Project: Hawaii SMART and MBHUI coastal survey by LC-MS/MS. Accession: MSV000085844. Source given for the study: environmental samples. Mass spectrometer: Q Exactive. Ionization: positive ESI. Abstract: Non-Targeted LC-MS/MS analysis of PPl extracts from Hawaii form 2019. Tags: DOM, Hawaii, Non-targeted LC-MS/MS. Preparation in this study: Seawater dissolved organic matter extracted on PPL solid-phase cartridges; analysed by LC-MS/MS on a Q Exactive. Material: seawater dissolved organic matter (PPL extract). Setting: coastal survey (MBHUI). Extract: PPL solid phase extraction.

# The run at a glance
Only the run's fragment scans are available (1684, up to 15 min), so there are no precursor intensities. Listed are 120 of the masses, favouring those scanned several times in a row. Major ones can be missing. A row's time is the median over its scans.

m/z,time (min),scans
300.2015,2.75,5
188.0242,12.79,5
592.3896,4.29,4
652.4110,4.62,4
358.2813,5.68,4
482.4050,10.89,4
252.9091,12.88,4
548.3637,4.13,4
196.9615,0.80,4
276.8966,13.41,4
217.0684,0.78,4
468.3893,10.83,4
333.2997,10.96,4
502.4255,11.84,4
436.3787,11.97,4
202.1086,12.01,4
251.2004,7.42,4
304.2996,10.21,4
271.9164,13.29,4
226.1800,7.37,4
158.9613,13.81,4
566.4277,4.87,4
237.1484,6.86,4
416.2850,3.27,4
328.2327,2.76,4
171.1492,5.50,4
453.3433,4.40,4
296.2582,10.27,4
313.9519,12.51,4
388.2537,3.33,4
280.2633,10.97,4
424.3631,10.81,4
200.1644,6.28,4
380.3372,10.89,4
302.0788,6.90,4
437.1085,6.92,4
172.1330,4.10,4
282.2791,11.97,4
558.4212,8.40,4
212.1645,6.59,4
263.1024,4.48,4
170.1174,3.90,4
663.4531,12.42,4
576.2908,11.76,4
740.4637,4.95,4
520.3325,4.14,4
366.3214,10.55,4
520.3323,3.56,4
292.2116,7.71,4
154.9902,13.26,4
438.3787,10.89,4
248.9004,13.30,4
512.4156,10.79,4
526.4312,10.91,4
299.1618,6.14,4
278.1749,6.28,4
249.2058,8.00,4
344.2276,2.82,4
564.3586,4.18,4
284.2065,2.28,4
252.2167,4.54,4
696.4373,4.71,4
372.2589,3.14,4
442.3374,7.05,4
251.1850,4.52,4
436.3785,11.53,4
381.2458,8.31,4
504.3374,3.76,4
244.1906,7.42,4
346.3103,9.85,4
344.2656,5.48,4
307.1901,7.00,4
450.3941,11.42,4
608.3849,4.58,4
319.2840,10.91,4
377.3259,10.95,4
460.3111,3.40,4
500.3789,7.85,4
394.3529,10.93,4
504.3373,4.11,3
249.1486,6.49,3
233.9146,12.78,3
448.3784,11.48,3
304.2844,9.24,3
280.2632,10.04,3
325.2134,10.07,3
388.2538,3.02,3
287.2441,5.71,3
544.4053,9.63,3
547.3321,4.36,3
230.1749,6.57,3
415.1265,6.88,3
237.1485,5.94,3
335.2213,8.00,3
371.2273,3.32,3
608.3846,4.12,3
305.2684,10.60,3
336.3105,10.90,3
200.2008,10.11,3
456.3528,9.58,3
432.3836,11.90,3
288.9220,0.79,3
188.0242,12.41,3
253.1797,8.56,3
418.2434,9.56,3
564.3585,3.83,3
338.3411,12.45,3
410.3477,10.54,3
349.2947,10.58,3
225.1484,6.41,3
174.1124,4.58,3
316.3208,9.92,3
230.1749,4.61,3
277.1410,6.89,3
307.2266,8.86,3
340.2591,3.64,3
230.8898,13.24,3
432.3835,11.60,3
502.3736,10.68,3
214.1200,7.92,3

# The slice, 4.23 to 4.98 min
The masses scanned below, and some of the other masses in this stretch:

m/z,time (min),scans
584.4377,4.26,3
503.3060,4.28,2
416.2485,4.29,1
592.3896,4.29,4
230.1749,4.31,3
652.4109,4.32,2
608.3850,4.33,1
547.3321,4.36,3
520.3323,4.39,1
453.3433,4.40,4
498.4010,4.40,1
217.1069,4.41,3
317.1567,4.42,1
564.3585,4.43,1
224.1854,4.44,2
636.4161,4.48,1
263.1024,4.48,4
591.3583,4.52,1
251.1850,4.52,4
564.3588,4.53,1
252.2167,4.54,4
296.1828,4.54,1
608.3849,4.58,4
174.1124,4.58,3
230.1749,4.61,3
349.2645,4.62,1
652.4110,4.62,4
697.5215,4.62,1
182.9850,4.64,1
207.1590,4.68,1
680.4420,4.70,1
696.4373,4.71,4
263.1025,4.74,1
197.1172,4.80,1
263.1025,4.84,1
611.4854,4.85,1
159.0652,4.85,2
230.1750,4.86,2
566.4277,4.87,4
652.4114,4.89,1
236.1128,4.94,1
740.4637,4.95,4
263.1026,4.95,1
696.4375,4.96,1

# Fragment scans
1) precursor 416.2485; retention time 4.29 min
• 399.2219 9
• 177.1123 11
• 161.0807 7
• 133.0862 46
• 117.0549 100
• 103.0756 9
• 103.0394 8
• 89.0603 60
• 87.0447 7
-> Fragment formulas: 177.1123 C8H17O4+, 133.0862 C6H13O3+, 117.0549 C5H9O3+, 103.0756 C5H11O2+, 103.0394 C4H7O3+, 89.0603 C4H9O2+. [M+NH4]+ of C17H34O10; best candidate, uncertain: COC(=O)COCCOCCOCCOCCOCCOCCOCCO.
Candidates for C17H34O10 [M+NH4]+, with the chance of each: 69% COC(=O)COCCOCCOCCOCCOCCOCCOCCO; 4% O=C(O)CCOCCOCCOCCOCCOCCOCCOCCO; 27% not listed

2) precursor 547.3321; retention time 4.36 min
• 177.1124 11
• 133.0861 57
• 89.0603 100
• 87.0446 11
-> Assigned ions: 133.0861 C6H13O3+, 89.0603 C4H9O2+. Likely dodecaethylene glycol, OCCOCCOCCOCCOCCOCCOCCOCCOCCOCCOCCOCCO (C24H50O13, [M+H]+). Likely class: Organooxygen compounds.
Candidates for C24H50O13 [M+H]+, with the chance of each: 84% dodecaethylene glycol, OCCOCCOCCOCCOCCOCCOCCOCCOCCOCCOCCOCCO; 16% not listed

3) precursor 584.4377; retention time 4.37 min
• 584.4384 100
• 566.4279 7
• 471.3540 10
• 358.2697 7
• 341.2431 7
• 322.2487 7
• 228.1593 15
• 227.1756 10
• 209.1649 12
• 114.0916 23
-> Fragments: 228.1593 C12H22NO3+, 209.1649 C12H21N2O+, 114.0916 C6H12NO+. Likely NCCCCCC(=O)NCCCCCC(=O)NCCCCCC(=O)NCCCCCC(=O)NCCCCCC(=O)O (C30H57N5O6, [M+H]+). Likely class: Fatty Acyls.
Candidates for C30H57N5O6 [M+H]+, with the chance of each: 80% NCCCCCC(=O)NCCCCCC(=O)NCCCCCC(=O)NCCCCCC(=O)NCCCCCC(=O)O; 20% not listed

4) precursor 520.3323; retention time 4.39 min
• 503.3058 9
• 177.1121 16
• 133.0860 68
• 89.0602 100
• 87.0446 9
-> Peaks explained: 177.1121 C8H17O4+, 133.0860 C6H13O3+, 89.0602 C4H9O2+, 87.0446 C4H7O2+. [M+NH4]+ of undecaethylene glycol (C22H46O12); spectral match. OCCOCCOCCOCCOCCOCCOCCOCCOCCOCCOCCO

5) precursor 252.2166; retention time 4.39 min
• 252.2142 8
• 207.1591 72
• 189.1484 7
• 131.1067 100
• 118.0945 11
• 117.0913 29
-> Likely formula C12H26O4 ([M+NH4]+, ion C12H30NO4+).

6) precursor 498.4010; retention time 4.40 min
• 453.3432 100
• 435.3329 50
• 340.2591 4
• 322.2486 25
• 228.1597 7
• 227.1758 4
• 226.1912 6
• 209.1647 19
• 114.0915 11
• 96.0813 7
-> Small ions: 114.0915 C6H12NO+, 96.0813 C6H10N+.

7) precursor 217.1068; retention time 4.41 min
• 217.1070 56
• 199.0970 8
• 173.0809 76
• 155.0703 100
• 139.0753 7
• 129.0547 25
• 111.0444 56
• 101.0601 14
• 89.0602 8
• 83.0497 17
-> Fragment formulas: 173.0809 C8H13O4+, 155.0703 C8H11O3+, 111.0444 C6H7O2+. Composition C10H17O5+; not identified further.

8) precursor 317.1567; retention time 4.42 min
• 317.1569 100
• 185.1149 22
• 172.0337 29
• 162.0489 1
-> Mass differences fit C5H8O4 to 185.1149. Ion formula probably C13H26NaO7+. Another ion of the same compound would help confirm this.

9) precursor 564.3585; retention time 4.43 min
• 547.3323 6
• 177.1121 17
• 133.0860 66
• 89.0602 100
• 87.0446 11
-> Comes out with scan 2, and together they fit one molecule, C24H50O13, as [M+H]+ there and [M+NH4]+ here. Fragment formulas: 177.1121 C8H17O4+, 133.0860 C6H13O3+, 89.0602 C4H9O2+, 87.0446 C4H7O2+. Neutral formula C24H50O13 ([M+NH4]+); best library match dodecaethylene glycol, SMILES OCCOCCOCCOCCOCCOCCOCCOCCOCCOCCOCCOCCO.

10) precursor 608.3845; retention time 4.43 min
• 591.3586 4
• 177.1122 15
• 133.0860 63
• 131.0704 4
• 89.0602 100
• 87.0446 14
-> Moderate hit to HO-PEG13-OH, OCCOCCOCCOCCOCCOCCOCCOCCOCCOCCOCCOCCOCCO; C26H54O14 as [M+NH4]+. The formula is firmer than the structure.

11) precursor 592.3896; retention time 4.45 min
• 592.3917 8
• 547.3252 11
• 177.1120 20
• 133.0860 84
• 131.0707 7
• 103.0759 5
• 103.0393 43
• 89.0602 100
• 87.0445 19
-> Assigned product ions: 133.0860 C6H13O3+, 103.0393 C4H7O3+, 89.0602 C4H9O2+. Likely formula C26H54O13 ([M+NH4]+, ion C26H58NO13+).
Candidates for C26H54O13 [M+NH4]+, with the chance of each: 43% CCOCCOCCOCCOCCOCCOCCOCCOCCOCCOCCOCCOCCO; 5% OCCOCCOCCOCCOCCOCCCCOCCOCCOCCOCCOCCOCCO; 52% not listed

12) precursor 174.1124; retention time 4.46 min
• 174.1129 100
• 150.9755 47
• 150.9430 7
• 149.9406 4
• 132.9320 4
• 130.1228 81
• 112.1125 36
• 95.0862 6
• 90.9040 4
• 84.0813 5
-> Assigned ions: 130.1228 C7H16NO+, 112.1125 C7H14N+. Composition C8H16NO3+; not identified further. Possibly formed in the source.

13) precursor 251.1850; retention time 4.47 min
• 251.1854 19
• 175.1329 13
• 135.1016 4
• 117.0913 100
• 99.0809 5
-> Peaks explained: 175.1329 C9H19O3+, 135.1016 C6H15O3+, 117.0913 C6H13O2+, 99.0809 C6H11O+. Likely formula C12H26O5 ([M+H]+, ion C12H27O5+).
Candidates for C12H26O5 [M+H]+, with the chance of each: 29% CC(O)COCC(C)OC(C)COCC(C)O; 18% Tetrapropylene glycol, CC(O)COC(C)COC(C)COC(C)CO; 17% CC(O)COC(C)COCC(C)OCC(C)O; 9% 1-[2-[2-(2-hydroxypropoxy)propoxy]propoxy]propan-2-ol, CC(O)COCC(C)OCC(C)OCC(C)O; 9% 3-[3-[3-(3-hydroxypropoxy)propoxy]propoxy]propan-1-ol, OCCCOCCCOCCCOCCCO; 18% not listed

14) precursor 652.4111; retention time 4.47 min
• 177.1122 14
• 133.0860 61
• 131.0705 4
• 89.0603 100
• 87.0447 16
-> Assigned product ions: 133.0860 C6H13O3+, 89.0603 C4H9O2+. C28H58O15, [M+NH4]+: HO-PEG14-OH or an isomer (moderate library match). C(O)COCCOCCOCCOCCOCCOCCOCCOCCOCCOCCOCCOCCOCCO

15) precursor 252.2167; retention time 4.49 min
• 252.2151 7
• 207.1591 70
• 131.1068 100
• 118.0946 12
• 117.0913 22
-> Fragments: 207.1591 C10H23O4+, 131.1068 C7H15O2+, 117.0913 C6H13O2+. Likely formula C12H26O4 ([M+NH4]+, ion C12H30NO4+).

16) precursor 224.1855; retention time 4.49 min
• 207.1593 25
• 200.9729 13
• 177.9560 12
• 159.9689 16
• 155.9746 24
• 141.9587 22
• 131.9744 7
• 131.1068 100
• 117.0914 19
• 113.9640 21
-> Assigned product ions: 207.1593 C10H23O4+, 131.1068 C7H15O2+, 117.0914 C6H13O2+. Likely formula C10H22O4 ([M+NH4]+, ion C10H26NO4+).
Candidates for C10H22O4 [M+NH4]+, with the chance of each: 14% COCC(C)OCC(C)OCC(C)O; 5% 3-[3-(3-methoxypropoxy)propoxy]propan-1-ol, COCCCOCCCOCCCO; 81% not listed

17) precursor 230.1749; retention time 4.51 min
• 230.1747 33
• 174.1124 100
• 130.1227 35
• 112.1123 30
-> Mass differences fit C4H8 to 174.1124. Fragments: 174.1124 C8H16NO3+, 130.1227 C7H16NO+, 112.1123 C7H14N+. Likely Icaridin, CCC(C)OC(=O)N1CCCCC1CCO (C12H23NO3, [M+H]+).
Candidates for C12H23NO3 [M+H]+, with the chance of each: 81% Icaridin, CCC(C)OC(=O)N1CCCCC1CCO; 19% not listed

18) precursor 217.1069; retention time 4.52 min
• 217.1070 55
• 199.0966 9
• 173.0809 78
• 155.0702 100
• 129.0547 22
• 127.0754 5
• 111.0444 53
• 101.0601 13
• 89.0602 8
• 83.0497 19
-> Fragment formulas: 173.0809 C8H13O4+, 155.0702 C8H11O3+, 129.0547 C6H9O3+, 111.0444 C6H7O2+. [M+H]+ of C10H16O5; best candidate, uncertain: Lactone G (AA-DEG), O=C1CCCCC(=O)OCCOCCO1.
Candidates for C10H16O5 [M+H]+, with the chance of each: 63% Lactone G (AA-DEG), O=C1CCCCC(=O)OCCOCCO1; 37% not listed

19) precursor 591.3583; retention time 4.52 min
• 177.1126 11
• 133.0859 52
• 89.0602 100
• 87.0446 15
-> Elutes with scan 10, and the two masses fit one molecule, C26H54O14, as [M+NH4]+ there and [M+H]+ here. Peaks explained: 133.0859 C6H13O3+, 89.0602 C4H9O2+, 87.0446 C4H7O2+. Level 2: HO-PEG13-OH | C26H54O14 | [M+H]+ | OCCOCCOCCOCCOCCOCCOCCOCCOCCOCCOCCOCCOCCO

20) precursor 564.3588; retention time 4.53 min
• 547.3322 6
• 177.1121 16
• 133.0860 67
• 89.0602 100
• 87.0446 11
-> Fragment formulas: 177.1121 C8H17O4+, 133.0860 C6H13O3+, 89.0602 C4H9O2+, 87.0446 C4H7O2+. C24H50O13, seen as [M+NH4]+. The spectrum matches dodecaethylene glycol, OCCOCCOCCOCCOCCOCCOCCOCCOCCOCCOCCOCCO (MSI level 2).

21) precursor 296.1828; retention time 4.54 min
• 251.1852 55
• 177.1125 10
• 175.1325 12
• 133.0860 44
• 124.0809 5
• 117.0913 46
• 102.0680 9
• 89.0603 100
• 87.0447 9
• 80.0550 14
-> Small ions: 133.0860 C6H13O3+, 117.0913 C6H13O2+, 89.0603 C4H9O2+, 87.0447 C4H7O2+. Commonly read as 133.0860 (polyethylene glycol unit), 89.0603 (polyethylene glycol unit), though other structures fit.

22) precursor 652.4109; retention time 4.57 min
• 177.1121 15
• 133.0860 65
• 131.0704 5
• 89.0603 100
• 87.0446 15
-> Assigned ions: 133.0860 C6H13O3+, 89.0603 C4H9O2+. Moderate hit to HO-PEG14-OH, OCCOCCOCCOCCOCCOCCOCCOCCOCCOCCOCCOCCOCCOCCO; C28H58O15 as [M+NH4]+. The formula is firmer than the structure.

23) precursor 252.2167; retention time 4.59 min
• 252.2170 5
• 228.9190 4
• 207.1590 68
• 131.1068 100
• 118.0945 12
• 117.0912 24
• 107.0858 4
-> Fragments: 207.1590 C10H23O4+, 131.1068 C7H15O2+. Likely formula C12H26O4 ([M+NH4]+, ion C12H30NO4+).

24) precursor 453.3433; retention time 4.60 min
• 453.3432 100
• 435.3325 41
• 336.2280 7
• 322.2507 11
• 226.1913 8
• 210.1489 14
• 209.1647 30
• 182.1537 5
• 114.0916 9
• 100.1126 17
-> Fragments: 209.1647 C12H21N2O+, 100.1126 C6H14N+. Composition C24H45N4O4+; not identified further.

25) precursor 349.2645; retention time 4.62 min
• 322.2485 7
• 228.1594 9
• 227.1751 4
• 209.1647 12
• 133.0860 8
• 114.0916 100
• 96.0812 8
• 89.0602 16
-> Small ions: 133.0860 C6H13O3+, 114.0916 C6H12NO+, 96.0812 C6H10N+, 89.0602 C4H9O2+. Commonly read as 89.0602 (polyethylene glycol unit), though other structures fit.

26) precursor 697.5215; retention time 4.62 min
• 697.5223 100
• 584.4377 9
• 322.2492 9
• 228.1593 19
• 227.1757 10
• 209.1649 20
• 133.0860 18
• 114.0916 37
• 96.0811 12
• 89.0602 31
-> Fragment formulas: 228.1593 C12H22NO3+, 209.1649 C12H21N2O+, 114.0916 C6H12NO+. Likely NCCCCCC(=O)NCCCCCC(=O)NCCCCCC(=O)NCCCCCC(=O)NCCCCCC(=O)NCCCCCC(=O)O (C36H68N6O7, [M+H]+).
Candidates for C36H68N6O7 [M+H]+, with the chance of each: 75% NCCCCCC(=O)NCCCCCC(=O)NCCCCCC(=O)NCCCCCC(=O)NCCCCCC(=O)NCCCCCC(=O)O; 25% not listed

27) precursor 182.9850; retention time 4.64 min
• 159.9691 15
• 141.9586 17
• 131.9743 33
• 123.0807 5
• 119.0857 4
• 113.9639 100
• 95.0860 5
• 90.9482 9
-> Likely inorganic or metal-containing ion. A better scan would help confirm this.

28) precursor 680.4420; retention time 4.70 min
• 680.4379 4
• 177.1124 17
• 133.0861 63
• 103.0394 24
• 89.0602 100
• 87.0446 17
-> Assigned product ions: 133.0861 C6H13O3+, 89.0602 C4H9O2+. [M+NH4]+ of C30H62O15; a weak lead is OCCOCCOCCOCCOCCOCCOCCCCOCCOCCOCCOCCOCCOCCOCCO or something close to it.

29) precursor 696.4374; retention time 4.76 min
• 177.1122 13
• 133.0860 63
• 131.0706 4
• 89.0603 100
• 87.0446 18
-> Assigned product ions: 133.0860 C6H13O3+, 89.0603 C4H9O2+. Likely HO-PEG15-OH, OCCOCCOCCOCCOCCOCCOCCOCCOCCOCCOCCOCCOCCOCCOCCO (C30H62O16, [M+NH4]+).
Candidates for C30H62O16 [M+NH4]+, with the chance of each: 89% HO-PEG15-OH, OCCOCCOCCOCCOCCOCCOCCOCCOCCOCCOCCOCCOCCOCCOCCO; 11% not listed

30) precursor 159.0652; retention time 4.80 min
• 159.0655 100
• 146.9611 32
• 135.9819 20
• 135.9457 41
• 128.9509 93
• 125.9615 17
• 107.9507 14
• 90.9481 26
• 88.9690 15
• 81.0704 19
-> Likely inorganic or metal-containing ion.

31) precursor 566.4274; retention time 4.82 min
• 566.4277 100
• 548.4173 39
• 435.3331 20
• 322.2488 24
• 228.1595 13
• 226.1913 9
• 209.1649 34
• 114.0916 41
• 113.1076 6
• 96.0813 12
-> Fragments: 548.4173 C30H54N5O4+, 209.1649 C12H21N2O+, 114.0916 C6H12NO+. [M+H]+ of C30H55N5O5; best candidate, uncertain: O=C1CCCCCNC(=O)CCCCCNC(=O)CCCCCNC(=O)CCCCCNC(=O)CCCCCN1.
Candidates for C30H55N5O5 [M+H]+, with the chance of each: 58% O=C1CCCCCNC(=O)CCCCCNC(=O)CCCCCNC(=O)CCCCCNC(=O)CCCCCN1; 42% not listed

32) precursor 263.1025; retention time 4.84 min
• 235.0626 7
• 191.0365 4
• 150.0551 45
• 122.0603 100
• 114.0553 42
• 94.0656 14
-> Assigned product ions: 150.0551 C8H8NO2+, 122.0603 C7H8NO+. [M+H]+ of C13H14N2O4; best candidate, uncertain: Pukeleimide E, C=C1CC(=CC(=O)N2CC(OC)=CC2=O)N(C)C1=O.
Candidates for C13H14N2O4 [M+H]+, with the chance of each: 67% Pukeleimide E, C=C1CC(=CC(=O)N2CC(OC)=CC2=O)N(C)C1=O; 33% not listed

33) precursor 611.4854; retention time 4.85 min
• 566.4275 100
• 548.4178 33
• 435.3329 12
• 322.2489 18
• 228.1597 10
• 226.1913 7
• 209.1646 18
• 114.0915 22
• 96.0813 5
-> Small ions: 114.0915 C6H12NO+, 96.0813 C6H10N+.

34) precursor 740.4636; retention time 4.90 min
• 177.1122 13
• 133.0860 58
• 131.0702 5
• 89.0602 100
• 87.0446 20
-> Assigned product ions: 177.1122 C8H17O4+, 133.0860 C6H13O3+, 89.0602 C4H9O2+, 87.0446 C4H7O2+. Likely HO-PEG16-OH, OCCOCCOCCOCCOCCOCCOCCOCCOCCOCCOCCOCCOCCOCCOCCOCCO (C32H66O17, [M+NH4]+).
Candidates for C32H66O17 [M+NH4]+, with the chance of each: 84% HO-PEG16-OH, OCCOCCOCCOCCOCCOCCOCCOCCOCCOCCOCCOCCOCCOCCOCCOCCO; 16% not listed

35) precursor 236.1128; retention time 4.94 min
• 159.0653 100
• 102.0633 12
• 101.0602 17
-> Likely triacetin, CC(=O)OCC(COC(C)=O)OC(C)=O (C9H14O6, [M+NH4]+). A better scan would help confirm this.
Candidates for C9H14O6 [M+NH4]+, with the chance of each: 76% triacetin, CC(=O)OCC(COC(C)=O)OC(C)=O; 4% 1,1-diacetyloxypropan-2-yl acetate, CC(=O)OC(C)C(OC(C)=O)OC(C)=O; 20% not listed

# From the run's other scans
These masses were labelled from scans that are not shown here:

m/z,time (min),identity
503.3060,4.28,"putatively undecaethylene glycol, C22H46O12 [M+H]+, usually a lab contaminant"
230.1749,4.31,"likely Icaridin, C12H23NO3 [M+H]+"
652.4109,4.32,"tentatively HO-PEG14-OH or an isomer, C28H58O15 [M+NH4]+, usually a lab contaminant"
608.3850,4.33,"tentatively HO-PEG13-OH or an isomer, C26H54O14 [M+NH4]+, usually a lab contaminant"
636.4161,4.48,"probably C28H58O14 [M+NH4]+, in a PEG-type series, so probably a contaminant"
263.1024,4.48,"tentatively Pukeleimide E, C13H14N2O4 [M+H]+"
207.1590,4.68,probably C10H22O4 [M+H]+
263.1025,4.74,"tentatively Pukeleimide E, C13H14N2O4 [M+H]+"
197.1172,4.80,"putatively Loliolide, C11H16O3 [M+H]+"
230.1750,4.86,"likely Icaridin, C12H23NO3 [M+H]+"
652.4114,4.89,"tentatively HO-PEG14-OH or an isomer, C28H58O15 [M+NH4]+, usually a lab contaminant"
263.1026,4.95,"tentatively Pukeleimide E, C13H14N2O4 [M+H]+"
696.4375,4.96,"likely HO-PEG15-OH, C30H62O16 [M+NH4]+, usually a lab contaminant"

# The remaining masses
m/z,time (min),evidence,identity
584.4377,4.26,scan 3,"likely NCCCCCC(=O)NCCCCCC(=O)NCCCCCC(=O)NCCCCCC(=O)NCCCCCC(=O)O, C30H57N5O6 [M+H]+, usually a lab contaminant"
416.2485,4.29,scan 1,"tentatively COC(=O)COCCOCCOCCOCCOCCOCCOCCO, C17H34O10 [M+NH4]+, usually a lab contaminant"
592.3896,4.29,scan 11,"probably C26H54O13 [M+NH4]+, in a PEG-type series, so probably a contaminant"
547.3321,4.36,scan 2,"likely dodecaethylene glycol, C24H50O13 [M+H]+, usually a lab contaminant"
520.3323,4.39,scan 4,"putatively undecaethylene glycol, C22H46O12 [M+NH4]+, usually a lab contaminant"
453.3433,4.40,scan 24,C24H45N4O4+
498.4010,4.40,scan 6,no label
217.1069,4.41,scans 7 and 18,"tentatively Lactone G (AA-DEG), C10H16O5 [M+H]+, usually a lab contaminant"
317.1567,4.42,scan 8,tentatively C13H26NaO7+
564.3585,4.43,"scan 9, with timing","probably [M+NH4]+ of the molecule that gives 547.3321 (likely dodecaethylene glycol), usually a lab contaminant"
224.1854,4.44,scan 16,probably C10H22O4 [M+NH4]+
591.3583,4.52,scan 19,"putatively HO-PEG13-OH, C26H54O14 [M+H]+, usually a lab contaminant"
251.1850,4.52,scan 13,probably C12H26O5 [M+H]+
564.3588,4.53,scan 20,"putatively dodecaethylene glycol, C24H50O13 [M+NH4]+, usually a lab contaminant"
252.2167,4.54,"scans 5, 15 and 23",probably C12H26O4 [M+NH4]+
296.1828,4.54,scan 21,no label
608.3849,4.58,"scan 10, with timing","probably [M+NH4]+ of the molecule that gives 591.3583 (putatively HO-PEG13-OH), usually a lab contaminant"
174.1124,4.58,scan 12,C8H16NO3+
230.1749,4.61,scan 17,"likely Icaridin, C12H23NO3 [M+H]+"
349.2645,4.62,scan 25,no label
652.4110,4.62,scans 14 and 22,"tentatively HO-PEG14-OH or an isomer, C28H58O15 [M+NH4]+, usually a lab contaminant"
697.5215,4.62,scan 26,"likely NCCCCCC(=O)NCCCCCC(=O)NCCCCCC(=O)NCCCCCC(=O)NCCCCCC(=O)NCCCCCC(=O)O, C36H68N6O7 [M+H]+, usually a lab contaminant"
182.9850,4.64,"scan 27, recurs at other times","probably an inorganic or metal-containing ion (perhaps background, or a peak's tail)"
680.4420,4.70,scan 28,"tentatively OCCOCCOCCOCCOCCOCCOCCCCOCCOCCOCCOCCOCCOCCOCCO or an isomer, C30H62O15 [M+NH4]+, usually a lab contaminant"
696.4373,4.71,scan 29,"likely HO-PEG15-OH, C30H62O16 [M+NH4]+, usually a lab contaminant"
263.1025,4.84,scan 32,"tentatively Pukeleimide E, C13H14N2O4 [M+H]+"
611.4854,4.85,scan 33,no label
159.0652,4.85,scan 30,probably an inorganic or metal-containing ion
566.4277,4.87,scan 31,"tentatively O=C1CCCCCNC(=O)CCCCCNC(=O)CCCCCNC(=O)CCCCCNC(=O)CCCCCN1, C30H55N5O5 [M+H]+, usually a lab contaminant"
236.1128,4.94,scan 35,"likely triacetin, C9H14O6 [M+NH4]+"
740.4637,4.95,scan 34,"likely HO-PEG16-OH, C32H66O17 [M+NH4]+, usually a lab contaminant"

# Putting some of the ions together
- At 4.36 min, 2 masses probably come from one molecule, likely dodecaethylene glycol (C24H50O13), usually a lab contaminant: 547.3321 [M+H]+ and 564.3585 [M+NH4]+.
- At 4.52 min, 2 masses probably come from one molecule, putatively HO-PEG13-OH (C26H54O14), usually a lab contaminant: 591.3583 [M+H]+ and 608.3849 [M+NH4]+.